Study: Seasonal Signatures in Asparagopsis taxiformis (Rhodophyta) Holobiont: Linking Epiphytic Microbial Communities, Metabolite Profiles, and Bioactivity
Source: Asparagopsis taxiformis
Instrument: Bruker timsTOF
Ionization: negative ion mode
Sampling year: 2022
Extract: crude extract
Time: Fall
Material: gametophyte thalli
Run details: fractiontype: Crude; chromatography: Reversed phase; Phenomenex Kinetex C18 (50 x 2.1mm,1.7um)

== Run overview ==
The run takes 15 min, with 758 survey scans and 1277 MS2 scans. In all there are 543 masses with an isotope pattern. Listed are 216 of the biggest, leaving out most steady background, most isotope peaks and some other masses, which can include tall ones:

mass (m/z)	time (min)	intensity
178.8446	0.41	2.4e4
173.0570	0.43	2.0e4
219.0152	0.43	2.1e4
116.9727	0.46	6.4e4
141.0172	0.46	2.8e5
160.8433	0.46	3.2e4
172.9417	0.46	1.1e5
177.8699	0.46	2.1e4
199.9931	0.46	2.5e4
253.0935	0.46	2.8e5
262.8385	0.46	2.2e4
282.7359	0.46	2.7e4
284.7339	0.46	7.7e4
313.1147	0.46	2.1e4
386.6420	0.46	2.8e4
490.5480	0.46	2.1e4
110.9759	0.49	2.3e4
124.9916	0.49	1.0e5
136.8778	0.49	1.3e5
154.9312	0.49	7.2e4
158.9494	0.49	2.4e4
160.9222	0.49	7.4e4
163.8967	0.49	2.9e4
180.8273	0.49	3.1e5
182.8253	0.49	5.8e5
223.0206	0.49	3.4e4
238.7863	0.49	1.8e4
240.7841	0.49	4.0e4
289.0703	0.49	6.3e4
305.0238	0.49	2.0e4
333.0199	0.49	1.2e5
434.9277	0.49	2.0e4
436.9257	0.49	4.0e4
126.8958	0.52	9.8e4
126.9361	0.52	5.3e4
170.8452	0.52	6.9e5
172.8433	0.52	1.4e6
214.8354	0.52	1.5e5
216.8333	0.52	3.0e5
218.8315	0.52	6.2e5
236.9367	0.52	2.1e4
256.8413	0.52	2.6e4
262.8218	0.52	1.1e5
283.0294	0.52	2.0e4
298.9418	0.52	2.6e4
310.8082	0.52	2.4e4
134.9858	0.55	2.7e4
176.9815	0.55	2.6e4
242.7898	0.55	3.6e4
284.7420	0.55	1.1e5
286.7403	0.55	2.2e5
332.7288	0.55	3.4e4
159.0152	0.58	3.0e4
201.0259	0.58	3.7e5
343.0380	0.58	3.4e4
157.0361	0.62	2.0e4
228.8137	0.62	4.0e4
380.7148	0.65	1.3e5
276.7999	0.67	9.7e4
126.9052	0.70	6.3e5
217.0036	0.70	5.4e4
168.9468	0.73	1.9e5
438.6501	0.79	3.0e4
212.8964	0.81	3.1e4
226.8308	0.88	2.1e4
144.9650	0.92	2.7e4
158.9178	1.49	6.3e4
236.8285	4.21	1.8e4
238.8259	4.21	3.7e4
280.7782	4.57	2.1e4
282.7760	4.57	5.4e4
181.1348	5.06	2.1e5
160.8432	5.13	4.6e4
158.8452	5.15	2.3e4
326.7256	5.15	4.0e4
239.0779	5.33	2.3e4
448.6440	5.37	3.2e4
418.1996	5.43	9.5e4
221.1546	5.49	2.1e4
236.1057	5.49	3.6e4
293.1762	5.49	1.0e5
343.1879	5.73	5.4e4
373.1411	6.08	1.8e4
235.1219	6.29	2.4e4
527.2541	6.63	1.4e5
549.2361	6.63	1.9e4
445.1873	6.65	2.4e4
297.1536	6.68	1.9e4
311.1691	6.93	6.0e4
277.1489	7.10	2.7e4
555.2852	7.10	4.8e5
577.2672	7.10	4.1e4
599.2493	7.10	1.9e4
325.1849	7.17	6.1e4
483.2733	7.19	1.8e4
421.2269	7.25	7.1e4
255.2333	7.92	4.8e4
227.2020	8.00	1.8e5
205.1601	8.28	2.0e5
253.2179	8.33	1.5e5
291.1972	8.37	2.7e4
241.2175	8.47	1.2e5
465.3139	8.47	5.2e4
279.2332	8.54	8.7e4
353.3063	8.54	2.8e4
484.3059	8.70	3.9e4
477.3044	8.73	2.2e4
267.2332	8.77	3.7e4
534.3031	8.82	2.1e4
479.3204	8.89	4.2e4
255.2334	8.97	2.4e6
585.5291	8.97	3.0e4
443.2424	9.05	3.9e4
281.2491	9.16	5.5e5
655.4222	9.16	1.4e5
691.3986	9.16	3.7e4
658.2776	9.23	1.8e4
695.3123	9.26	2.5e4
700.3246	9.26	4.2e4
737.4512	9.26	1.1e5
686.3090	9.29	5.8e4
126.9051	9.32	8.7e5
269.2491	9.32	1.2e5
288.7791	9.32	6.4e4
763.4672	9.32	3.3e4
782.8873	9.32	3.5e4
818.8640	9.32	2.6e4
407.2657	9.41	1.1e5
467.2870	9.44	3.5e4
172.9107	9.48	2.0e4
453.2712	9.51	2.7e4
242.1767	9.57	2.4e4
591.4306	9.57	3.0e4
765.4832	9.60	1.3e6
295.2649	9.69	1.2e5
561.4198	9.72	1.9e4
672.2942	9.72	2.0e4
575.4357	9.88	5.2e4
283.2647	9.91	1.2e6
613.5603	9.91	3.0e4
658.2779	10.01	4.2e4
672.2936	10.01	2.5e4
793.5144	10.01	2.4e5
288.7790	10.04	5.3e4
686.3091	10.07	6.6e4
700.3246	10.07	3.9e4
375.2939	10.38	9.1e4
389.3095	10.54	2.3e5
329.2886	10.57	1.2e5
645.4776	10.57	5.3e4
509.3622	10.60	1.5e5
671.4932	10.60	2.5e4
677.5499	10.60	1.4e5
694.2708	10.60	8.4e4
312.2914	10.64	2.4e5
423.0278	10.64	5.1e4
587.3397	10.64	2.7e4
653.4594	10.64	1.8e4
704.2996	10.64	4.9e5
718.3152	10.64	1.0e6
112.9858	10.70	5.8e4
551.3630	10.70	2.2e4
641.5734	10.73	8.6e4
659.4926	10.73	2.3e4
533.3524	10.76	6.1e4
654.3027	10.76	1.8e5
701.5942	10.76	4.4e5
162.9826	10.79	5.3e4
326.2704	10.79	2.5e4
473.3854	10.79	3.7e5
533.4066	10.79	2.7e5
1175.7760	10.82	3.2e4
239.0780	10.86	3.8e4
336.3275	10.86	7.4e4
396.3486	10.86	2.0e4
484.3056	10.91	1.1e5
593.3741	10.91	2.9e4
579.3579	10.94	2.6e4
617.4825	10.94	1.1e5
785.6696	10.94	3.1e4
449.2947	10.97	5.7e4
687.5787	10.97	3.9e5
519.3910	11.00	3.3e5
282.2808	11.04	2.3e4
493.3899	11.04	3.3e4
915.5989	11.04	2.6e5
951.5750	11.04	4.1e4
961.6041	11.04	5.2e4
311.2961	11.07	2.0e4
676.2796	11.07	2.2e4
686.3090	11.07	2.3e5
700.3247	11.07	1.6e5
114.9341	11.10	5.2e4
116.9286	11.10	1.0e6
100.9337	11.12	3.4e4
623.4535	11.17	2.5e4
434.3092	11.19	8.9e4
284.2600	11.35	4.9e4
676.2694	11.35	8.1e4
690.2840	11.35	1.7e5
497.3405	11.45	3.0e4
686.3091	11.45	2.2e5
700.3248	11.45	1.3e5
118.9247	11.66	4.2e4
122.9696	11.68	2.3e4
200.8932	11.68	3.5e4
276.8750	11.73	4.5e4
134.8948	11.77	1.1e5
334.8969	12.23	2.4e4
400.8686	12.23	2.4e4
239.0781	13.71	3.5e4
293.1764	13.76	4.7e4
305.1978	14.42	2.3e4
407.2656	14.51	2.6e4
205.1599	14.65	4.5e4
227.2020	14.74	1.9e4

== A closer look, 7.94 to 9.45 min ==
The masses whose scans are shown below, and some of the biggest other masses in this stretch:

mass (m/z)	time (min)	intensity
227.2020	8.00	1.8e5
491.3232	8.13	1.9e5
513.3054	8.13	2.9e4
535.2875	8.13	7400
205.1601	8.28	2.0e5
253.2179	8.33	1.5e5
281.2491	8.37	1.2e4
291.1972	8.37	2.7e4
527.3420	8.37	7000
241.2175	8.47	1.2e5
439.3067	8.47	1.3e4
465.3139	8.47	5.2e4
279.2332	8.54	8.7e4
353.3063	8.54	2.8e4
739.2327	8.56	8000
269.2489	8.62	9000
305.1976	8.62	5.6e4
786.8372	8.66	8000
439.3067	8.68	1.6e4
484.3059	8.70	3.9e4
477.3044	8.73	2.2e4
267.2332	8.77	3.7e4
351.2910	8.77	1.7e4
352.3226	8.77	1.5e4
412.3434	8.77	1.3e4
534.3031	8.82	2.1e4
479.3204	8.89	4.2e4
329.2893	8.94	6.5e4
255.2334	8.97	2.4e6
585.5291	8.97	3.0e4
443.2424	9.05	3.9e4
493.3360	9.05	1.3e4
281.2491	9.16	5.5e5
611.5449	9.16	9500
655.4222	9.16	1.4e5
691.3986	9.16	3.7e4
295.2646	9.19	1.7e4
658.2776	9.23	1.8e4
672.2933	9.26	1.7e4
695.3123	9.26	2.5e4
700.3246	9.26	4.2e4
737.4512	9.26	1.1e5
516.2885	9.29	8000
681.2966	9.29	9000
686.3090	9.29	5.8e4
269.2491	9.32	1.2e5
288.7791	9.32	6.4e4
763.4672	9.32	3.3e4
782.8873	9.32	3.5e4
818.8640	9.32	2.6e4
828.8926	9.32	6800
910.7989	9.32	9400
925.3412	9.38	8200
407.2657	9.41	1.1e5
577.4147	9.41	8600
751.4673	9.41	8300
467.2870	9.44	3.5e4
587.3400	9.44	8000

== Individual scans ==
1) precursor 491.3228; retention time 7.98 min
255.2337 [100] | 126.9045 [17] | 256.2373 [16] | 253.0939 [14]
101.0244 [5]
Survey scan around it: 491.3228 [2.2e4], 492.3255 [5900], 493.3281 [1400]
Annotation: Tentatively the lipid MGMG 16:0 (C25H48O9, [M-H]-). A better scan would help confirm this. (p = 0.52).
Peak assignments:
  255.2337 C16H31O2-
  253.0939 C9H17O8-
  101.0244 C4H5O3-

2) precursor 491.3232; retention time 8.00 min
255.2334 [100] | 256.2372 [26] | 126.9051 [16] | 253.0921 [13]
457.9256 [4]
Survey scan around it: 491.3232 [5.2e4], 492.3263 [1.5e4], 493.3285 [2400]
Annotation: Tentatively the lipid MGMG 16:0 (C25H48O9, [M-H]-). A better scan would help confirm this. (p = 0.52).
Peak assignments:
  255.2334 C16H31O2-
  253.0921 C9H17O8-

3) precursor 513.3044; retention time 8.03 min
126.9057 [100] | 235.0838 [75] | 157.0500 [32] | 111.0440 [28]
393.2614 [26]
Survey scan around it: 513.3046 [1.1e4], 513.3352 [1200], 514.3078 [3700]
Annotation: Comes out with scan 1, and together they fit one molecule, C25H48O9, as [M-H]- there and [M+Na-2H]- here. The ion is then C25H46NaO9-.

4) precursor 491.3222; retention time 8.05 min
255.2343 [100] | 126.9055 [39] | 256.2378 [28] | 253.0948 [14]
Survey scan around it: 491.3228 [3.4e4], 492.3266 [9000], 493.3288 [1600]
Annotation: Tentative composition C25H47O9-. A better scan would help confirm this.

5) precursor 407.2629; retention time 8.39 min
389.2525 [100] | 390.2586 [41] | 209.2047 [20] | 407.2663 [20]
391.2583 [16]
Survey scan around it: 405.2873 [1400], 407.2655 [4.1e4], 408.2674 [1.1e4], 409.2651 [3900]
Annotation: Tentative composition C24H39O3S-. A better scan would help confirm this. (p = 0.74).
Peak assignments:
  407.2663 C24H39O3S- precursor
  389.2525 C24H37O2S- (loss of H2O)

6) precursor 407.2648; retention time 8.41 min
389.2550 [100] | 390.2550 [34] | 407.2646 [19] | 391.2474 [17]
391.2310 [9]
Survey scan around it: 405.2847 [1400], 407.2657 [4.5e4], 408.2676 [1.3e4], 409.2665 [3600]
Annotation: Tentative composition C20H39O8-. A better scan would help confirm this. (p = 0.80).
Peak assignments:
  407.2646 C20H39O8- precursor
  389.2550 C20H37O7- (loss of H2O)

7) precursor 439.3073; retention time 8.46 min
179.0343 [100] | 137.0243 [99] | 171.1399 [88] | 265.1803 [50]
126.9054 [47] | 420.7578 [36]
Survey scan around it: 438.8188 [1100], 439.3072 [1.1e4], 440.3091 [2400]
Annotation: The ion is C25H43O6-. A better scan would help confirm this. (p = 0.93).
Ranked candidates for C25H44O6 [M-H]-:
  22% C=C(CC(CCC(=O)OCC(CC)CCCC)C(=O)OCC(CC)CCCC)C(=O)O
  78% other
Peak assignments:
  265.1803 C16H25O3-
  179.0343 C9H7O4-
  171.1399 C10H19O2-
  137.0243 C7H5O3-

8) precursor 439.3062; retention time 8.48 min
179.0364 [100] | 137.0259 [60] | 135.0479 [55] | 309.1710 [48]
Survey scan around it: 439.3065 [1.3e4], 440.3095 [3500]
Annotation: The ion is C25H43O6-. A better scan would help confirm this.

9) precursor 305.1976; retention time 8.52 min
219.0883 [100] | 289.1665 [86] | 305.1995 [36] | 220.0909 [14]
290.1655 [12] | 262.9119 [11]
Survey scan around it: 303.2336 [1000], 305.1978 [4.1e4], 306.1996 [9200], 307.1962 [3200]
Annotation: Tentative composition C15H29O6-. A better scan would help confirm this. (p = 0.79).
Peak assignments:
  305.1995 C15H29O6- precursor
  289.1665 C14H25O6- (loss of CH4)
  219.0883 C9H15O6- (loss of C6H14)

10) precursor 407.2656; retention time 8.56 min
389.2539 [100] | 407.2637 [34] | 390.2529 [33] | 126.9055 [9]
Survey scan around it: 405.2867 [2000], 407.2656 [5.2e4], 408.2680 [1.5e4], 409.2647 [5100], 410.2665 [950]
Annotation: Tentative composition C20H39O8-. A better scan would help confirm this. (p = 0.79).
Peak assignments:
  407.2637 C20H39O8- precursor
  389.2539 C20H37O7- (loss of H2O)

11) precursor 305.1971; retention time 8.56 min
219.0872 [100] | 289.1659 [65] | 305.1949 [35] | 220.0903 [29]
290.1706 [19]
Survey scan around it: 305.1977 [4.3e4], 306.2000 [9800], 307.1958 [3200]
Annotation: Tentative composition C15H29O6-. A better scan would help confirm this. (p = 0.79).
Peak assignments:
  305.1949 C15H29O6- precursor
  289.1659 C14H25O6- (loss of CH4)
  219.0872 C9H15O6- (loss of C6H14)

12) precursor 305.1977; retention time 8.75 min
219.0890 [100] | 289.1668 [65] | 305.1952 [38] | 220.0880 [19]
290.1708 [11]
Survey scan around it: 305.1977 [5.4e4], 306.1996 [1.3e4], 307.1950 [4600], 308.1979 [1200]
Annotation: Tentative composition C15H29O6-. A better scan would help confirm this.

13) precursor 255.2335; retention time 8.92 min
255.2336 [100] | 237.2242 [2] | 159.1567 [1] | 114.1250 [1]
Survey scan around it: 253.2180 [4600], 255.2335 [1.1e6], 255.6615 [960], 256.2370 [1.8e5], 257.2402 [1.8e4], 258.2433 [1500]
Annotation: The ion is C16H31O2-. A better scan would help confirm this.

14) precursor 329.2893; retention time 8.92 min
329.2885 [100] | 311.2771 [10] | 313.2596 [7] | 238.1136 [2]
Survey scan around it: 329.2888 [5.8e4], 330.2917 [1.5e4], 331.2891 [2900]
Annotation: Tentative composition C20H41OS-. A better scan would help confirm this. (p = 0.79).
Peak assignments:
  329.2885 C20H41OS- precursor
  311.2771 C20H39S- (loss of H2O)

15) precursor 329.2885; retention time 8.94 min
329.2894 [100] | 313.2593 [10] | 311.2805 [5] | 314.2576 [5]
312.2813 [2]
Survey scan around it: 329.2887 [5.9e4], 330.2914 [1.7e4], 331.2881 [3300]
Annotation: Tentative composition C20H41OS-. A better scan would help confirm this.

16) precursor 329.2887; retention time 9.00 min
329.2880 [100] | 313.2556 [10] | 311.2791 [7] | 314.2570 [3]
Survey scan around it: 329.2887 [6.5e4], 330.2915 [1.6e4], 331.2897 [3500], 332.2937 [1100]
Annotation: Tentative composition C20H41OS-. A better scan would help confirm this.

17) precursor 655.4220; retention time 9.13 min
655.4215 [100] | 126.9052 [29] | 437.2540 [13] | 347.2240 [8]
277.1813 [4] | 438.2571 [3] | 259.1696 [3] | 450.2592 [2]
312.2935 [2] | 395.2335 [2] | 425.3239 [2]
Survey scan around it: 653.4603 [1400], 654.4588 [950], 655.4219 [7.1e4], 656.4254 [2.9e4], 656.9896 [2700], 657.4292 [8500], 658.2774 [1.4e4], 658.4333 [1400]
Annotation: Likely formula C39H60O8 ([M-H]-, ion C39H59O8-).

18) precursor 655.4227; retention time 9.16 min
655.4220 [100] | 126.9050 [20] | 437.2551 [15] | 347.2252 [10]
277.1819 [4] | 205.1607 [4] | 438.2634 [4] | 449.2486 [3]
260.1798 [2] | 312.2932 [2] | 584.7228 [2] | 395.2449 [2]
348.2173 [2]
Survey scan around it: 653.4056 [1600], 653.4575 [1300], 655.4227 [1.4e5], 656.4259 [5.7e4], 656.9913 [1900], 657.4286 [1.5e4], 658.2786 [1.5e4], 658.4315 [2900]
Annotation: Likely formula C39H60O8 ([M-H]-, ion C39H59O8-).

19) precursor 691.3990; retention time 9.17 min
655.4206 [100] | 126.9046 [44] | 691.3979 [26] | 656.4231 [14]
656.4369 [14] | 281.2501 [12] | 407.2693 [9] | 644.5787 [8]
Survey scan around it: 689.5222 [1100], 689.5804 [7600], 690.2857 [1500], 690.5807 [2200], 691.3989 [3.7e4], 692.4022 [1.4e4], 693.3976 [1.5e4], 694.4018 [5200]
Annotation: Elutes with scan 17, and the two masses fit one molecule, C39H60O8, as [M-H]- there and [M+Cl]- here. The ion is then C39H60ClO8-.
Peak assignments:
  691.3979 C39H60ClO8- precursor
  655.4206 C39H59O8- (loss of HCl)

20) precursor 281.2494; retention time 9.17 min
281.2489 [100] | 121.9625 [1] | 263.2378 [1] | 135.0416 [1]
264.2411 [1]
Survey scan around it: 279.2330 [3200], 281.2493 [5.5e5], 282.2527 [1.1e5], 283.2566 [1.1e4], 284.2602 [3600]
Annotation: The ion is C18H33O2-.

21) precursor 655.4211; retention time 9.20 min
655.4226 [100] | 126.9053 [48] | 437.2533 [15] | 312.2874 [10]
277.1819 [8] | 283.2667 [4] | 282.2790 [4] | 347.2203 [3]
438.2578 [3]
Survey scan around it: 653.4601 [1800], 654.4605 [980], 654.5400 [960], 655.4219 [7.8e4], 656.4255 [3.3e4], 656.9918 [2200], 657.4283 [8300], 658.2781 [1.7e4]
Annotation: The ion is C39H59O8-. A better scan would help confirm this.

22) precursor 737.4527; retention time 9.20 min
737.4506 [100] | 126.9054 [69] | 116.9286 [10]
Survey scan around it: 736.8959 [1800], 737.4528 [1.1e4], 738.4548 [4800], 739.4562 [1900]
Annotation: Tentative composition C37H69O12S-. A better scan would help confirm this.

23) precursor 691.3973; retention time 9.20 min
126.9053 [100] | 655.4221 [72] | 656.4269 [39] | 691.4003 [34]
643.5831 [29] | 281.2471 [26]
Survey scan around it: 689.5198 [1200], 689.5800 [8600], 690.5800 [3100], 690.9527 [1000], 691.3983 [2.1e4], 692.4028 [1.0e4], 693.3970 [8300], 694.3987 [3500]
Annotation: Appears at about the same time as scan 17, and together they fit one molecule, C39H60O8, as [M-H]- there and [M+Cl]- here. The ion is then C39H60ClO8-.

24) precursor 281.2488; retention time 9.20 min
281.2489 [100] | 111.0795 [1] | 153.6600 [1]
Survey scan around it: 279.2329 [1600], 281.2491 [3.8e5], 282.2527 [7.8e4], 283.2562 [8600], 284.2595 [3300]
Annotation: The ion is C18H33O2-. A better scan would help confirm this.

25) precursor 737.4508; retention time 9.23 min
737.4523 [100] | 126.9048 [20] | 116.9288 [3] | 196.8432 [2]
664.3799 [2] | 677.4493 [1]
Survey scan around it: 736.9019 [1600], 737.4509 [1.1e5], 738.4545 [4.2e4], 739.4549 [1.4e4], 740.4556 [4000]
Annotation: Tentative composition C37H69O12S-. A better scan would help confirm this.

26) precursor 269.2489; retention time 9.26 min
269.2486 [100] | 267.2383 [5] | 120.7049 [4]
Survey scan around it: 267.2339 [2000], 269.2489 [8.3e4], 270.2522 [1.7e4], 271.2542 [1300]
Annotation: The ion is C17H33O2-. A better scan would help confirm this.

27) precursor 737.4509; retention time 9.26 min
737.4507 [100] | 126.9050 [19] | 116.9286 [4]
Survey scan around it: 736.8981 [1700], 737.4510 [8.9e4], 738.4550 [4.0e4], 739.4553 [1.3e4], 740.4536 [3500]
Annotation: Tentative composition C37H69O12S-. A better scan would help confirm this.

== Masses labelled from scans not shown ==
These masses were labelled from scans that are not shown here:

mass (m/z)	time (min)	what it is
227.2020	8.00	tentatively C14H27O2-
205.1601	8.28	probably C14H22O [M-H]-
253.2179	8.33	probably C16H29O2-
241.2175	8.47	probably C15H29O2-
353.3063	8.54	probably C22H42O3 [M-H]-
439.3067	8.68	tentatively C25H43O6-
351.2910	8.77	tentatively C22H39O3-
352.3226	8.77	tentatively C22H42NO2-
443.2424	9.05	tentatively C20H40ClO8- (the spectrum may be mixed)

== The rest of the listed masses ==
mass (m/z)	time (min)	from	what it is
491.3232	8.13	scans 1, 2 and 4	tentatively MGMG 16:0, C25H48O9 [M-H]-
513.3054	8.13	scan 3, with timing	probably [M+Na-2H]- of the molecule that gives 491.3232 (tentatively MGMG 16:0)
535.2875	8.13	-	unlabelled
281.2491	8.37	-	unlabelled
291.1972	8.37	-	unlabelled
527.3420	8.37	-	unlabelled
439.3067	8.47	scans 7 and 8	probably C25H43O6-
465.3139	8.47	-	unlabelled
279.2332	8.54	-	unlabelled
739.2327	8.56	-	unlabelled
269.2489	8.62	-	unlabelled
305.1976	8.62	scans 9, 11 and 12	tentatively C15H29O6-
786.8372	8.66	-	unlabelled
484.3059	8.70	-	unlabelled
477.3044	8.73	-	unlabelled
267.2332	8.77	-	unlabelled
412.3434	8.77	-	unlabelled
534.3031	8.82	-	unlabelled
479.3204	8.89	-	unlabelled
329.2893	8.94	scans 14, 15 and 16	tentatively C20H41OS-
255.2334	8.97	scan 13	probably C16H31O2-
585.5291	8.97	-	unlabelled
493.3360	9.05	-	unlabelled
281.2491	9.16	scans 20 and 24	probably C18H33O2-
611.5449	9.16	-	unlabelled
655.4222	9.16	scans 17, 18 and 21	probably C39H60O8 [M-H]-
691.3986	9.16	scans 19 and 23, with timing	probably [M+Cl]- of the molecule that gives 655.4222 (C39H60O8)
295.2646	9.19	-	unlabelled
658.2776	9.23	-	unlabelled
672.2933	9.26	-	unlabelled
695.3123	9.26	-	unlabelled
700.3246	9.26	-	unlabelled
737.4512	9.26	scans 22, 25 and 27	tentatively C37H69O12S-
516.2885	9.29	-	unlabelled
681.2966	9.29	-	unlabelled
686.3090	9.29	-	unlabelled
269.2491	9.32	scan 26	probably C17H33O2-
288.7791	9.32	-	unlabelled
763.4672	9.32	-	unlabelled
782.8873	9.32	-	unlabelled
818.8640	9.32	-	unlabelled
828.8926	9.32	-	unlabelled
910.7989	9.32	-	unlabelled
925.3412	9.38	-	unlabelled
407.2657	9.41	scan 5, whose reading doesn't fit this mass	unlabelled
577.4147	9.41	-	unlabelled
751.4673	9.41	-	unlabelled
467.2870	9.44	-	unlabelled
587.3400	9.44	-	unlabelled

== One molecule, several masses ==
- At 8.13 min, 2 masses probably come from one molecule, tentatively MGMG 16:0 (C25H48O9): 491.3232 [M-H]- and 513.3054 [M+Na-2H]-.
- At 9.16 min, 2 masses probably come from one molecule, C39H60O8: 655.4222 [M-H]- and 691.3986 [M+Cl]-.